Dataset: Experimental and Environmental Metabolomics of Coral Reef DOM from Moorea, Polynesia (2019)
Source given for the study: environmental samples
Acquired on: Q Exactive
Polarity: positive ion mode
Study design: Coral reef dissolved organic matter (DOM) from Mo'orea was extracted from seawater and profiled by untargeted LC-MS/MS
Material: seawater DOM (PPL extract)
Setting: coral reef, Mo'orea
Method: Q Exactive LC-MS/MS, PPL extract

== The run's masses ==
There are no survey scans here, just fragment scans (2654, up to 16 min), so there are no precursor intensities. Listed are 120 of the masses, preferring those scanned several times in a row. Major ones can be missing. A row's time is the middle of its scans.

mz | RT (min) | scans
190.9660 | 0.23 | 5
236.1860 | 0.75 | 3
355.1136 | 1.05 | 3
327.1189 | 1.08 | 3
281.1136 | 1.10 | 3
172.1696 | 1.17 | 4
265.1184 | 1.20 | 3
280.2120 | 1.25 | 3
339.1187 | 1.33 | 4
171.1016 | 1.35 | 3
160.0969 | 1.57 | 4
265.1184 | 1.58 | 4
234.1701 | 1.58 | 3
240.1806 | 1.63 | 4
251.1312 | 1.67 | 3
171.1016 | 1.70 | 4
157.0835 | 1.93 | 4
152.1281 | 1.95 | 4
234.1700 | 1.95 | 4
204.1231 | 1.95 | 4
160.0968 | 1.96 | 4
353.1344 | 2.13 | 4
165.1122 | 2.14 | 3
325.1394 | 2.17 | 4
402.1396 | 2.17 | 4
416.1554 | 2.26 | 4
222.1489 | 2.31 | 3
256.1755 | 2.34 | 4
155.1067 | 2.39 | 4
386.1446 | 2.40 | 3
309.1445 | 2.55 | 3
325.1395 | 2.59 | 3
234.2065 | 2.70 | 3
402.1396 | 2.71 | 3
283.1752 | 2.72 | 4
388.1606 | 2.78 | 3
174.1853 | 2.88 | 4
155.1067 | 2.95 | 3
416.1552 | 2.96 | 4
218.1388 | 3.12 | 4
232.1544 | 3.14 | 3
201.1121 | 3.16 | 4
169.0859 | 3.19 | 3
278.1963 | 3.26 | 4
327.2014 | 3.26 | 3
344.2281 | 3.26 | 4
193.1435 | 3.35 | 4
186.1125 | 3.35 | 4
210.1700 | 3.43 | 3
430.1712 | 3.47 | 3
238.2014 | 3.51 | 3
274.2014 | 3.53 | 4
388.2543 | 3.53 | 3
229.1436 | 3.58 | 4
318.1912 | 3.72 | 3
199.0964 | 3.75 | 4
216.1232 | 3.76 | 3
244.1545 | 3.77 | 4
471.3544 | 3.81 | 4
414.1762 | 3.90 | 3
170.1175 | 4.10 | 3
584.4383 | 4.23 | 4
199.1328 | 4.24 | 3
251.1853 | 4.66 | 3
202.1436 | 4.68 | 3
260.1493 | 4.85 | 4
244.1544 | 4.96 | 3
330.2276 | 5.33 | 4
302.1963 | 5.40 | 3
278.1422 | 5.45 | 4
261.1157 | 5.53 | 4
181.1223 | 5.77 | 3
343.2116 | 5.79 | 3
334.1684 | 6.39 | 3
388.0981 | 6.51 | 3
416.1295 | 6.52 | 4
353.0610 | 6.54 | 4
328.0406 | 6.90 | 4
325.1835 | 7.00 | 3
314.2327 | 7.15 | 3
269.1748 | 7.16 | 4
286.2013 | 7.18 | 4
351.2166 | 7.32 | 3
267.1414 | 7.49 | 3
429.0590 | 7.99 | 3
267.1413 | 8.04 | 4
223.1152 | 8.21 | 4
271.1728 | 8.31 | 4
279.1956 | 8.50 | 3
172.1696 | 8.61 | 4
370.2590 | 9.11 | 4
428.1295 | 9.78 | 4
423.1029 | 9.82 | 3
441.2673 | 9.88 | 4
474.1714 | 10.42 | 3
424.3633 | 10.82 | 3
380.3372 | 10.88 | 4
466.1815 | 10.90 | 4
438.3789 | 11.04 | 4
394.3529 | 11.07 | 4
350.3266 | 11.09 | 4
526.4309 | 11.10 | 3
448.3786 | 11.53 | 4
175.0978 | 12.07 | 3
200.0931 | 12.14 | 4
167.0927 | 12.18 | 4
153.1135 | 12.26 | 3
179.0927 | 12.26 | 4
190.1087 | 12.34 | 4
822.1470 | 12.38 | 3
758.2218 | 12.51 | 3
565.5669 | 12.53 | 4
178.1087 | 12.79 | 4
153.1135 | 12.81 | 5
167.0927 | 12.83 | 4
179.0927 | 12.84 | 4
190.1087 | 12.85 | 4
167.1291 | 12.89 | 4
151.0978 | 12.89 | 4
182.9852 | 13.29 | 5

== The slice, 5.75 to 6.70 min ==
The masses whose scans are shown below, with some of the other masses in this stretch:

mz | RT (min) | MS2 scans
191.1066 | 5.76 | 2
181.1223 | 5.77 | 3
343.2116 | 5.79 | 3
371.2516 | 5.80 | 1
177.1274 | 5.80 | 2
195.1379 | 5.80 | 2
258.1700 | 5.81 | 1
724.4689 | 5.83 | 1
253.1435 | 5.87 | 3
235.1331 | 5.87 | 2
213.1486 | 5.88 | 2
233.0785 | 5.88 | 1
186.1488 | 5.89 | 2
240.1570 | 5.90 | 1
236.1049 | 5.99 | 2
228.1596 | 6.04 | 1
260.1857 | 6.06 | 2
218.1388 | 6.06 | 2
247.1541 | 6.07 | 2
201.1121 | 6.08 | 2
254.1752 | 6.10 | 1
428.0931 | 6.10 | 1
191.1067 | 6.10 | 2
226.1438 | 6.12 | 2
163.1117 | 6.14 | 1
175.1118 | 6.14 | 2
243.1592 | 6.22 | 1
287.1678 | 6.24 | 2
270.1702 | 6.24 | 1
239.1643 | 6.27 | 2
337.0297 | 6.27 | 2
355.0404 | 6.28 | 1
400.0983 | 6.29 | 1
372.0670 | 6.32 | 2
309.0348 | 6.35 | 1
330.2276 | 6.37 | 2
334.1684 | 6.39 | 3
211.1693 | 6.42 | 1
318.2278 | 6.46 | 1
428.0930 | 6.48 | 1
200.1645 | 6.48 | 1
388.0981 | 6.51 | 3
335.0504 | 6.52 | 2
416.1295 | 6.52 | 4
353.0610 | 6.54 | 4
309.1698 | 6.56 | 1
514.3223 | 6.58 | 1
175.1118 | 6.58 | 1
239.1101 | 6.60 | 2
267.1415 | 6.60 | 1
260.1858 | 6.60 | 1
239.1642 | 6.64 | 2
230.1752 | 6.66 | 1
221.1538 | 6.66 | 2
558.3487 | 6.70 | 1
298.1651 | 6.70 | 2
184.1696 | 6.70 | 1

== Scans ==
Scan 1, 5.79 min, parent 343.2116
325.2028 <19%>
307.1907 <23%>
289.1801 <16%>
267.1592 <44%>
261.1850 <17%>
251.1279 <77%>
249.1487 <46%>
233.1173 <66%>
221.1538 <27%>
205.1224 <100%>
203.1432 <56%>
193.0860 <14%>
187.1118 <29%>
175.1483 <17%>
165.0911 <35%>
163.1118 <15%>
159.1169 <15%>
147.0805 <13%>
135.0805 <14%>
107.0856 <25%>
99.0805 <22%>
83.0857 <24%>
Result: Tentative composition C18H31O6+. (p = 0.81).
Assigned peaks: m/z 307.1907 C18H27O4+ loss of 2 H2O | m/z 289.1801 C18H25O3+ loss of 3 H2O | m/z 267.1592 C15H23O4+ loss of C3H8O2 | m/z 261.1850 C17H25O2+ | m/z 249.1487 C15H21O3+ | m/z 221.1538 C14H21O2+ loss of C4H10O4 | m/z 187.1118 C13H15O+ | m/z 175.1483 C13H19+ loss of C5H12O6 | m/z 165.0911 C10H13O2+ loss of C8H18O4 | m/z 163.1118 C11H15O+ loss of C7H16O5 | m/z 159.1169 C12H15+ | m/z 147.0805 C10H11O+ | m/z 135.0805 C9H11O+ | m/z 107.0856 C8H11+ | m/z 99.0805 C6H11O+ | m/z 83.0857 C6H11+

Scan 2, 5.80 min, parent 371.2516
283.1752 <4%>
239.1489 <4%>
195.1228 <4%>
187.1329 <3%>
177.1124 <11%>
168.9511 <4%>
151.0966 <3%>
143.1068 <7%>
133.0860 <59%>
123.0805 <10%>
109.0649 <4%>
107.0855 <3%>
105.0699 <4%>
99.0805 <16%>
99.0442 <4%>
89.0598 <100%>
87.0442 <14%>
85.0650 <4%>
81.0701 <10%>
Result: By mass alone: 143.1068 C8H15O2+, 99.0805 C6H11O+, 89.0598 C4H9O2+, 87.0442 C4H7O2+, 81.0701 C6H9+.

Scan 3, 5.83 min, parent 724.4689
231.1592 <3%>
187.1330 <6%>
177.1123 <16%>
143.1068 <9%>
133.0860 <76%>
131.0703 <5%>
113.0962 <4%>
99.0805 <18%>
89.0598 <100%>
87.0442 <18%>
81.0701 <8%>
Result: Tentative composition C32H70NO16+. (p = 0.59).
Ranked candidates for C32H66O16 [M+NH4]+: OCCOCCOCCOCCOCCOCCOCCOCCCCOCCOCCOCCOCCOCCOCCOCCO (in silico) 11% | CCOCCOCCOCCOCCOCCOCCOCCOCCOCCOCCOCCOCCOCCOCCOCCO 4% | none of these 85%
Assigned peaks: m/z 187.1330 C10H19O3+ | m/z 177.1123 C8H17O4+ | m/z 143.1068 C8H15O2+ | m/z 131.0703 C6H11O3+ | m/z 113.0962 C7H13O+ | m/z 99.0805 C6H11O+ | m/z 89.0598 C4H9O2+ | m/z 87.0442 C4H7O2+ | m/z 81.0701 C6H9+

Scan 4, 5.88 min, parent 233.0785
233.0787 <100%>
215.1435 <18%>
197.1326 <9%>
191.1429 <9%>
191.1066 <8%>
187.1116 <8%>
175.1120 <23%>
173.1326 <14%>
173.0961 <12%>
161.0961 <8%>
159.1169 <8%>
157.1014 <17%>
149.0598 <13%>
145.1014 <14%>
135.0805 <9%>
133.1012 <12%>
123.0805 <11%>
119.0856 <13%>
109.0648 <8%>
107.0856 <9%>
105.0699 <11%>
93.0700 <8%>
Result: Tentative composition C11H14NaO4+. (p = 0.59).
Assigned peaks: m/z 233.0787 C11H14NaO4+ (precursor) | m/z 149.0598 C9H9O2+ loss of C2H5NaO2 | m/z 135.0805 C9H11O+ loss of C2H3NaO3 | m/z 119.0856 C9H11+ loss of C2H3NaO4 | m/z 109.0648 C7H9O+ loss of C4H5NaO3 | m/z 107.0856 C8H11+ loss of C3H3NaO4 | m/z 105.0699 C8H9+ loss of C3H5NaO4 | m/z 93.0700 C7H9+ loss of C4H5NaO4

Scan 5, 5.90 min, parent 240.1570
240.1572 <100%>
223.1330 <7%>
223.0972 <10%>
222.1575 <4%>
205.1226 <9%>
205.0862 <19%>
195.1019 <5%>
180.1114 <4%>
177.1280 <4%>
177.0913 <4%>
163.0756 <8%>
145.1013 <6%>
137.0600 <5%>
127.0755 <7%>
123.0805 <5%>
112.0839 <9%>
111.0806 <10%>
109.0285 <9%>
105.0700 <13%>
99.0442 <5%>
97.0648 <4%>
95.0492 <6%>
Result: Ion formula C11H23NNaO3+; adduct and structure open. Another ion of the same compound would help confirm this.

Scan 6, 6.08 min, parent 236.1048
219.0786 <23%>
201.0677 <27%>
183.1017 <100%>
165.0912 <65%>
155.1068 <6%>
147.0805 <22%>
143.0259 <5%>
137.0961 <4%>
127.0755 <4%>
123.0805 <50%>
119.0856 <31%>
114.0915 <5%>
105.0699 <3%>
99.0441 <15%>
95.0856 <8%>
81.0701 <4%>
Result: Ion formula C10H19ClNO3+; adduct and structure open. (p = 0.97).
Assigned peaks: m/z 219.0786 C10H16ClO3+ loss of NH3 | m/z 201.0677 C10H14ClO2+ loss of H2O + NH3 | m/z 155.1068 C9H15O2+ loss of CH4ClNO | m/z 143.0259 C7H8ClO+ | m/z 137.0961 C9H13O+ | m/z 127.0755 C7H11O2+ loss of C3H8ClNO | m/z 119.0856 C9H11+ | m/z 99.0441 C5H7O2+ loss of C5H12ClNO | m/z 95.0856 C7H11+ loss of C3H8ClNO3 | m/z 81.0701 C6H9+ loss of C4H10ClNO3

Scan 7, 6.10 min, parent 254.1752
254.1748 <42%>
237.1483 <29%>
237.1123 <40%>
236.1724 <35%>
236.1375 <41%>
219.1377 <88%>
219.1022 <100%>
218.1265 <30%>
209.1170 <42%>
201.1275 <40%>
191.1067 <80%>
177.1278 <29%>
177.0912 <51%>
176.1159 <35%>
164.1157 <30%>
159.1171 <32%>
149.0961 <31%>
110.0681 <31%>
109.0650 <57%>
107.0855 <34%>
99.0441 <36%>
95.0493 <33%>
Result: Ion C14H24NO3+, likely [M+NH4]+ of C14H20O3; structure open. (p = 0.89).
Assigned peaks: m/z 254.1748 C14H24NO3+ (precursor) | m/z 237.1483 C14H21O3+ loss of NH3 | m/z 219.1377 C14H19O2+ loss of H2O + NH3 | m/z 209.1170 C12H17O3+ loss of C2H7N | m/z 201.1275 C14H17O+ loss of 2 H2O + NH3 | m/z 191.1067 C12H15O2+ | m/z 177.1278 C12H17O+ loss of C2H7NO2 | m/z 177.0912 C11H13O2+ | m/z 159.1171 C12H15+ | m/z 109.0650 C7H9O+ loss of C7H15NO2 | m/z 107.0855 C8H11+ loss of C6H13NO3 | m/z 99.0441 C5H7O2+ loss of C9H17NO | m/z 95.0493 C6H7O+ loss of C8H17NO2

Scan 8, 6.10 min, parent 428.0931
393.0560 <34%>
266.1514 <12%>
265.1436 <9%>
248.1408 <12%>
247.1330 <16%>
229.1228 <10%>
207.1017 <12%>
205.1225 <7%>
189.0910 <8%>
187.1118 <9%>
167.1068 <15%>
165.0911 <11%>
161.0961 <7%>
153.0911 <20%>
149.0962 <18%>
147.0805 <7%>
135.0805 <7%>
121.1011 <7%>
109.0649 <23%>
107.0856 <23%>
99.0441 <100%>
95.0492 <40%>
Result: Candidate ion formulas, none certain: C12H24NNaO12P+ 0.14. Mass differences fit H2O + NH3 to 393.0560. By mass alone: 167.1068 C10H15O2+, 165.0911 C10H13O2+, 153.0911 C9H13O2+, 135.0805 C9H11O+, 109.0649 C7H9O+, 107.0856 C8H11+, 99.0441 C5H7O2+, 95.0492 C6H7O+.

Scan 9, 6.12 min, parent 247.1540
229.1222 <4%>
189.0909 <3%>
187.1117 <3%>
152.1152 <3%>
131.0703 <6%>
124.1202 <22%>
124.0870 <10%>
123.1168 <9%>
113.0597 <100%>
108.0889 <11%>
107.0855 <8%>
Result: Ion C12H23O5+, likely [M+H]+ of C12H22O5; structure open. (p = 0.82).
Assigned peaks: m/z 131.0703 C6H11O3+ loss of C6H12O2 | m/z 123.1168 C9H15+ loss of C3H8O5 | m/z 113.0597 C6H9O2+ loss of C6H14O3 | m/z 107.0855 C8H11+

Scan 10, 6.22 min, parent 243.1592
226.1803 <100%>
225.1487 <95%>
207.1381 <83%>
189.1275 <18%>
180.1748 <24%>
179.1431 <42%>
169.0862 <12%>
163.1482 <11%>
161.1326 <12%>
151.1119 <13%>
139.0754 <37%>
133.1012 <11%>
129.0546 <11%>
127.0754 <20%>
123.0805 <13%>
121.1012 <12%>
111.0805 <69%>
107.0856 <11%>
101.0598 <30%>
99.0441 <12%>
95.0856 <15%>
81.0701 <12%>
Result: Ion C13H23O4+, likely [M+H]+ of C13H22O4; structure open. (p = 0.86).
Assigned peaks: m/z 225.1487 C13H21O3+ loss of H2O | m/z 207.1381 C13H19O2+ loss of 2 H2O | m/z 189.1275 C13H17O+ loss of 3 H2O | m/z 179.1431 C12H19O+ loss of CH2O2 + H2O | m/z 169.0862 C9H13O3+ loss of C4H10O | m/z 163.1482 C12H19+ loss of CH4O4 | m/z 161.1326 C12H17+ | m/z 151.1119 C10H15O+ loss of C3H8O3 | m/z 139.0754 C8H11O2+ loss of C5H12O2 | m/z 129.0546 C6H9O3+ loss of C7H14O | m/z 127.0754 C7H11O2+ loss of C6H12O2 | m/z 111.0805 C7H11O+ loss of C6H12O3 | m/z 107.0856 C8H11+ loss of C5H12O4 | m/z 101.0598 C5H9O2+ loss of C8H14O2 | m/z 99.0441 C5H7O2+ loss of C8H16O2 | m/z 95.0856 C7H11+ loss of C6H12O4 | m/z 81.0701 C6H9+ loss of C7H14O4

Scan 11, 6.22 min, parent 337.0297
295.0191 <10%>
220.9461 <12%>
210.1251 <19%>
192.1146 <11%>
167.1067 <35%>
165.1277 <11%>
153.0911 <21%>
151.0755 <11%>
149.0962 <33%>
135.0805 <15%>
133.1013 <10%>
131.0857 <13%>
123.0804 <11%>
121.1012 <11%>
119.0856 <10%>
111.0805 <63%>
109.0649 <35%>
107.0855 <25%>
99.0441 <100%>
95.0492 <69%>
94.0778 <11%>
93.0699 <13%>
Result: Candidate ion formulas, none certain: C13H14BrN4O2+ 0.32. By mass alone: 135.0805 C9H11O+, 131.0857 C10H11+, 119.0856 C9H11+, 111.0805 C7H11O+, 109.0649 C7H9O+, 107.0855 C8H11+, 99.0441 C5H7O2+, 95.0492 C6H7O+, 93.0699 C7H9+.

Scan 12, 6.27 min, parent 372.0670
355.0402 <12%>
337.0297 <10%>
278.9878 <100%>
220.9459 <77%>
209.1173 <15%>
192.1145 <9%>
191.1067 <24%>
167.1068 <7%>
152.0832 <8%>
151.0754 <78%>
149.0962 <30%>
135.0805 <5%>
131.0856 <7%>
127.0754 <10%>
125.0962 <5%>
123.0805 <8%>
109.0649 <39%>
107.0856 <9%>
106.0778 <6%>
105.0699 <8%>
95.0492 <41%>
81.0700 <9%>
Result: Candidate ion formulas, none certain: C15H19NO6PS+ 0.28; C16H19ClNO5S+ 0.22. Mass differences fit NH3 to 355.0402, H2O + NH3 to 337.0297. By mass alone: 167.1068 C10H15O2+, 151.0754 C9H11O2+, 135.0805 C9H11O+, 131.0856 C10H11+, 127.0754 C7H11O2+, 125.0962 C8H13O+, 109.0649 C7H9O+, 107.0856 C8H11+, 105.0699 C8H9+, 95.0492 C6H7O+, 81.0700 C6H9+.

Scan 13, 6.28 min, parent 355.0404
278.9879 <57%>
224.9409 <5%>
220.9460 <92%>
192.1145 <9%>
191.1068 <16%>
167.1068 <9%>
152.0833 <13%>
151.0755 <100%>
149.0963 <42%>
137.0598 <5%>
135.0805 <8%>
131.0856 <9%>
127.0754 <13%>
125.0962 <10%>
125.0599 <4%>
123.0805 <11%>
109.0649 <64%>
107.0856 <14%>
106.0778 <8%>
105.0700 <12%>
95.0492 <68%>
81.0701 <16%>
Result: Candidate ion formulas, none certain: C16H16ClO5S+ 0.11. By mass alone: 151.0755 C9H11O2+, 135.0805 C9H11O+, 131.0856 C10H11+, 127.0754 C7H11O2+, 125.0962 C8H13O+, 109.0649 C7H9O+, 107.0856 C8H11+, 105.0700 C8H9+, 95.0492 C6H7O+, 81.0701 C6H9+.

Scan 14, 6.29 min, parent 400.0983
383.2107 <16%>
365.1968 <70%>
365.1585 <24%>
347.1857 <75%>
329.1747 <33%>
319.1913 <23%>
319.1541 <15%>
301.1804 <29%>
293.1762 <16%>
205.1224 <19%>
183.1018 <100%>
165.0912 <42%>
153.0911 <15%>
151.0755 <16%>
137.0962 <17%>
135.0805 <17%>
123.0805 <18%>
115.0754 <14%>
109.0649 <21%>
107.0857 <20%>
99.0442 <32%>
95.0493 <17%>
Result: By mass alone: 165.0912 C10H13O2+, 153.0911 C9H13O2+, 151.0755 C9H11O2+, 137.0962 C9H13O+, 135.0805 C9H11O+, 115.0754 C6H11O2+, 109.0649 C7H9O+, 107.0857 C8H11+, 99.0442 C5H7O2+, 95.0493 C6H7O+.

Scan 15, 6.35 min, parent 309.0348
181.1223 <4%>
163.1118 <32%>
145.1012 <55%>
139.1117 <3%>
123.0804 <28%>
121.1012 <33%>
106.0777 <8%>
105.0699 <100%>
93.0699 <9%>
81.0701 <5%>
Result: Candidate ion formulas, none certain: C12H14BrN4O+ 0.45; C15H14ClO3S+ 0.12. By mass alone: 105.0699 C8H9+, 93.0699 C7H9+, 81.0701 C6H9+.

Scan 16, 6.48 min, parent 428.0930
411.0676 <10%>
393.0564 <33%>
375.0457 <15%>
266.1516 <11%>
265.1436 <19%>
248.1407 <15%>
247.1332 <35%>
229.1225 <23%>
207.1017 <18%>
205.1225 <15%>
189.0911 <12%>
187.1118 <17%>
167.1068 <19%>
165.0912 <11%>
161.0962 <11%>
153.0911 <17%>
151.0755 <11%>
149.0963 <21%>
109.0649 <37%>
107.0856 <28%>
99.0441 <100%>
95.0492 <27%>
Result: Candidate ion formulas, none certain: C19H23ClNO6S+ 0.16. Mass differences fit NH3 to 411.0676, H2O + NH3 to 393.0564. By mass alone: 167.1068 C10H15O2+, 165.0912 C10H13O2+, 153.0911 C9H13O2+, 151.0755 C9H11O2+, 109.0649 C7H9O+, 107.0856 C8H11+, 99.0441 C5H7O2+, 95.0492 C6H7O+.

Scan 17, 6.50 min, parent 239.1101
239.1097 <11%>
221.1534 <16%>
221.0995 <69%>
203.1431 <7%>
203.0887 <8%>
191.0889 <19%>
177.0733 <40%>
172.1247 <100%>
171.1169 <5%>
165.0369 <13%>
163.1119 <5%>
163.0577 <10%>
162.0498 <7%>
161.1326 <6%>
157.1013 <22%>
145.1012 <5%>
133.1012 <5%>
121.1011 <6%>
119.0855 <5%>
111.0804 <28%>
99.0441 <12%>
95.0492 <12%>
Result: Ion formula C13H19O2S+; adduct and structure open. (p = 0.97).
Assigned peaks: m/z 239.1097 C13H19O2S+ (precursor) | m/z 221.0995 C13H17OS+ loss of H2O | m/z 203.0887 C13H15S+ loss of 2 H2O | m/z 191.0889 C12H15S+ loss of CH4O2 | m/z 177.0733 C11H13S+ loss of C2H6O2 | m/z 172.1247 C13H16+• | m/z 171.1169 C13H15+ | m/z 165.0369 C9H9OS+ loss of C4H10O | m/z 163.1119 C11H15O+ loss of C2H4OS | m/z 163.0577 C10H11S+ loss of C3H8O2 | m/z 161.1326 C12H17+ loss of CH2O2S | m/z 157.1013 C12H13+ | m/z 145.1012 C11H13+ loss of C2H6O2S | m/z 119.0855 C9H11+ loss of C4H8O2S | m/z 111.0804 C7H11O+ loss of C6H8OS | m/z 99.0441 C5H7O2+ loss of C8H12S | m/z 95.0492 C6H7O+ loss of C7H12OS

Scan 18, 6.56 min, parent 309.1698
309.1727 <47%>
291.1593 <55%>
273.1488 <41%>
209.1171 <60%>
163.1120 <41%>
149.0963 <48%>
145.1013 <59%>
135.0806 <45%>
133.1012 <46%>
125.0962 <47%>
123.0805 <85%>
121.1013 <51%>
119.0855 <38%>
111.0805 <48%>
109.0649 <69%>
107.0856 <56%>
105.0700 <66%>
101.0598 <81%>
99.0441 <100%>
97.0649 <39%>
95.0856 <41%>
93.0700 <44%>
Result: Ion formula C17H25O5+; adduct and structure open. (p = 0.99).
Assigned peaks: m/z 309.1727 C17H25O5+ (precursor) | m/z 291.1593 C17H23O4+ loss of H2O | m/z 273.1488 C17H21O3+ loss of 2 H2O | m/z 209.1171 C12H17O3+ loss of C5H8O2 | m/z 163.1120 C11H15O+ loss of C6H10O4 | m/z 145.1013 C11H13+ loss of C6H12O5 | m/z 135.0806 C9H11O+ loss of C8H14O4 | m/z 125.0962 C8H13O+ loss of C9H12O4 | m/z 119.0855 C9H11+ loss of C8H14O5 | m/z 111.0805 C7H11O+ loss of C10H14O4 | m/z 109.0649 C7H9O+ | m/z 107.0856 C8H11+ | m/z 105.0700 C8H9+ | m/z 101.0598 C5H9O2+ | m/z 99.0441 C5H7O2+ | m/z 97.0649 C6H9O+ | m/z 95.0856 C7H11+ | m/z 93.0700 C7H9+

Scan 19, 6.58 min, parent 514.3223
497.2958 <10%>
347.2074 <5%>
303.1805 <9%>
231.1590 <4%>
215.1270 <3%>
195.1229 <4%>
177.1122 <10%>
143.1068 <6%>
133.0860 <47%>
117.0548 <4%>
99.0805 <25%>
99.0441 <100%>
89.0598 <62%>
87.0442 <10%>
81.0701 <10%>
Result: Ion C23H48NO11+, likely [M+NH4]+ of C23H44O11; structure open. (p = 0.96).
Assigned peaks: m/z 497.2958 C23H45O11+ loss of NH3 | m/z 231.1590 C12H23O4+ | m/z 195.1229 C8H19O5+ | m/z 177.1122 C8H17O4+ | m/z 143.1068 C8H15O2+ | m/z 117.0548 C5H9O3+ | m/z 99.0805 C6H11O+ | m/z 99.0441 C5H7O2+ | m/z 89.0598 C4H9O2+ | m/z 87.0442 C4H7O2+ | m/z 81.0701 C6H9+

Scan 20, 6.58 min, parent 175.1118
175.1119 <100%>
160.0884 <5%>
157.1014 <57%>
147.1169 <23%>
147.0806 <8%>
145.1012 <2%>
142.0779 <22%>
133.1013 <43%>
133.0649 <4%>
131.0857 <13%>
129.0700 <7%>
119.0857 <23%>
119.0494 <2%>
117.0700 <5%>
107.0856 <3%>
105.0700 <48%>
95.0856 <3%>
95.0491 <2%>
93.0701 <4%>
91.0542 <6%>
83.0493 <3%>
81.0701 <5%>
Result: Ion formula C12H15O+; adduct and structure open. (p = 1.00).
Assigned peaks: m/z 175.1119 C12H15O+ (precursor) | m/z 157.1014 C12H13+ loss of H2O | m/z 147.1169 C11H15+ loss of CO | m/z 147.0806 C10H11O+ loss of C2H4 | m/z 145.1012 C11H13+ loss of CH2O | m/z 142.0779 C11H10+• | m/z 133.0649 C9H9O+ loss of C3H6 | m/z 131.0857 C10H11+ loss of C2H4O | m/z 129.0700 C10H9+ loss of C2H6O | m/z 119.0857 C9H11+ loss of C3H4O | m/z 119.0494 C8H7O+ loss of C4H8 | m/z 117.0700 C9H9+ loss of C3H6O | m/z 107.0856 C8H11+ loss of C4H4O | m/z 105.0700 C8H9+ loss of C4H6O | m/z 95.0856 C7H11+ loss of C5H4O | m/z 95.0491 C6H7O+ loss of C6H8 | m/z 93.0701 C7H9+ loss of C5H6O | m/z 91.0542 C7H7+ loss of C5H8O | m/z 83.0493 C5H7O+ loss of C7H8 | m/z 81.0701 C6H9+ loss of C6H6O

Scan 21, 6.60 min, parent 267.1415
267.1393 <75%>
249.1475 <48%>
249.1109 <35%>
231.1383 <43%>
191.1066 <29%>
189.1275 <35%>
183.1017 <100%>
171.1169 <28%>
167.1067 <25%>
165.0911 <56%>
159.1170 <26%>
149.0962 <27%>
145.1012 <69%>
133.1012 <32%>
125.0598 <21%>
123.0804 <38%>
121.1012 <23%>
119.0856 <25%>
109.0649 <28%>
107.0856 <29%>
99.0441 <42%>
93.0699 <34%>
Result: By mass alone: 167.1067 C10H15O2+, 165.0911 C10H13O2+, 159.1170 C12H15+, 145.1012 C11H13+, 125.0598 C7H9O2+, 119.0856 C9H11+, 109.0649 C7H9O+, 107.0856 C8H11+, 99.0441 C5H7O2+, 93.0699 C7H9+.

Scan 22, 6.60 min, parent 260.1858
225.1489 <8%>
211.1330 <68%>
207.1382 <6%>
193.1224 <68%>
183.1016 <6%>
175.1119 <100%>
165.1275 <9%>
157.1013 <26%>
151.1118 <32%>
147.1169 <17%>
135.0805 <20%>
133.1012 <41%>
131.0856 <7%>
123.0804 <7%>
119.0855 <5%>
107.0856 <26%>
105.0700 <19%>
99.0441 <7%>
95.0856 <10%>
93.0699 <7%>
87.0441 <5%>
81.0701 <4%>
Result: Ion formula C13H26NO4+; adduct and structure open. (p = 1.00).
Assigned peaks: m/z 225.1489 C13H21O3+ loss of H2O + NH3 | m/z 211.1330 C12H19O3+ | m/z 207.1382 C13H19O2+ loss of 2 H2O + NH3 | m/z 193.1224 C12H17O2+ | m/z 183.1016 C10H15O3+ | m/z 175.1119 C12H15O+ | m/z 165.1275 C11H17O+ | m/z 157.1013 C12H13+ | m/z 151.1118 C10H15O+ | m/z 147.1169 C11H15+ | m/z 135.0805 C9H11O+ | m/z 131.0856 C10H11+ | m/z 119.0855 C9H11+ | m/z 107.0856 C8H11+ | m/z 105.0700 C8H9+ | m/z 99.0441 C5H7O2+ loss of C8H19NO2 | m/z 95.0856 C7H11+ loss of C6H15NO4 | m/z 93.0699 C7H9+ | m/z 87.0441 C4H7O2+ loss of C9H19NO2

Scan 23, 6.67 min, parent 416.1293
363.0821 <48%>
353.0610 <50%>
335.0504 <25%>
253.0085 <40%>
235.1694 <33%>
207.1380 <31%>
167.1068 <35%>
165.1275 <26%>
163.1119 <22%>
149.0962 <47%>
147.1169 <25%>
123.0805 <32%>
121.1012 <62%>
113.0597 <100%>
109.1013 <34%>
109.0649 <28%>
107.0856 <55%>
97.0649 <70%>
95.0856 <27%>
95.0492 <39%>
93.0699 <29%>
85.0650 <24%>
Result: Candidate ion formulas, none certain: C16H22N3O10+ 0.12; C12H28NNaO11P+ 0.12. By mass alone: 167.1068 C10H15O2+, 165.1275 C11H17O+, 163.1119 C11H15O+, 147.1169 C11H15+, 113.0597 C6H9O2+, 109.1013 C8H13+, 109.0649 C7H9O+, 107.0856 C8H11+, 97.0649 C6H9O+, 95.0856 C7H11+, 95.0492 C6H7O+, 93.0699 C7H9+, 85.0650 C5H9O+.

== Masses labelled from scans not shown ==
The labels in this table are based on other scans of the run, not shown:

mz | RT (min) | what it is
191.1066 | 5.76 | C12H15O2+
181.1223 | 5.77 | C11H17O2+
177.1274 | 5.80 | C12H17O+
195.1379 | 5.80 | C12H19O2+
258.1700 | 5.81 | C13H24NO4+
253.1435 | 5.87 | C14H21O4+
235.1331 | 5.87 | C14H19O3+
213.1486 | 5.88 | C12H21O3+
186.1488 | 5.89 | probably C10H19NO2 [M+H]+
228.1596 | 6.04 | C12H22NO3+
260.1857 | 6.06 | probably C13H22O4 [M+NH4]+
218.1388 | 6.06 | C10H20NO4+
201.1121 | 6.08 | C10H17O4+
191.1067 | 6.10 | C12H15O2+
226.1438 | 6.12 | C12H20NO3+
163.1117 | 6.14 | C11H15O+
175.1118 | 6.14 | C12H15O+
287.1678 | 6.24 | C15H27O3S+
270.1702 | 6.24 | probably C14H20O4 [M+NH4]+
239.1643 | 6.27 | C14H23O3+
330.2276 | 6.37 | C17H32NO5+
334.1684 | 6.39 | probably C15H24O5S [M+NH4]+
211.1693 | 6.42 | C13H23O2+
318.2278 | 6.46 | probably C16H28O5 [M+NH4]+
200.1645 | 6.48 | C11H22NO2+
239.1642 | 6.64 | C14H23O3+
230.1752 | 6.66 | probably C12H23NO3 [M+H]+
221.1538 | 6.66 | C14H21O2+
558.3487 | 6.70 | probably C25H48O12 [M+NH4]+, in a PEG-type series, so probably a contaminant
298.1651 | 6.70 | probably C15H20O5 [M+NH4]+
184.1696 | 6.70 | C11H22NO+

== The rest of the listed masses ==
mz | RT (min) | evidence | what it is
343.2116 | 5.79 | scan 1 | tentatively C18H31O6+
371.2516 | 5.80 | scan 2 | unassigned
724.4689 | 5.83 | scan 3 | tentatively C32H70NO16+, in a PEG-type series, so probably a contaminant
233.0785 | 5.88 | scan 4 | tentatively C11H14NaO4+
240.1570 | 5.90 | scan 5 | probably C11H23NNaO3+
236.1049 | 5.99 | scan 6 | C10H19ClNO3+
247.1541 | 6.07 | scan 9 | probably C12H22O5 [M+H]+
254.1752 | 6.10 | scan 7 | probably C14H20O3 [M+NH4]+
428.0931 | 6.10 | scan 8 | unassigned
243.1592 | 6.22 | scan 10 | probably C13H22O4 [M+H]+
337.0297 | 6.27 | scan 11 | unassigned
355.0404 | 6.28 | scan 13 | unassigned
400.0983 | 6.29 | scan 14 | unassigned
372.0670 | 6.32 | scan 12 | unassigned
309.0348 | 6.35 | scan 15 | unassigned
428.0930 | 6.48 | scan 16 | unassigned
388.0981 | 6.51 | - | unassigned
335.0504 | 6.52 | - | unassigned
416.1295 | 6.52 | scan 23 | unassigned
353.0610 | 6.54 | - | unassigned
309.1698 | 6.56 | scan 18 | C17H25O5+
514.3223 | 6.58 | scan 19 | probably C23H44O11 [M+NH4]+, in a PEG-type series, so probably a contaminant
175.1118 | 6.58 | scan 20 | C12H15O+
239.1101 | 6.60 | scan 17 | C13H19O2S+
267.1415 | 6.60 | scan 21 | unassigned
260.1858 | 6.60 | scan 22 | C13H26NO4+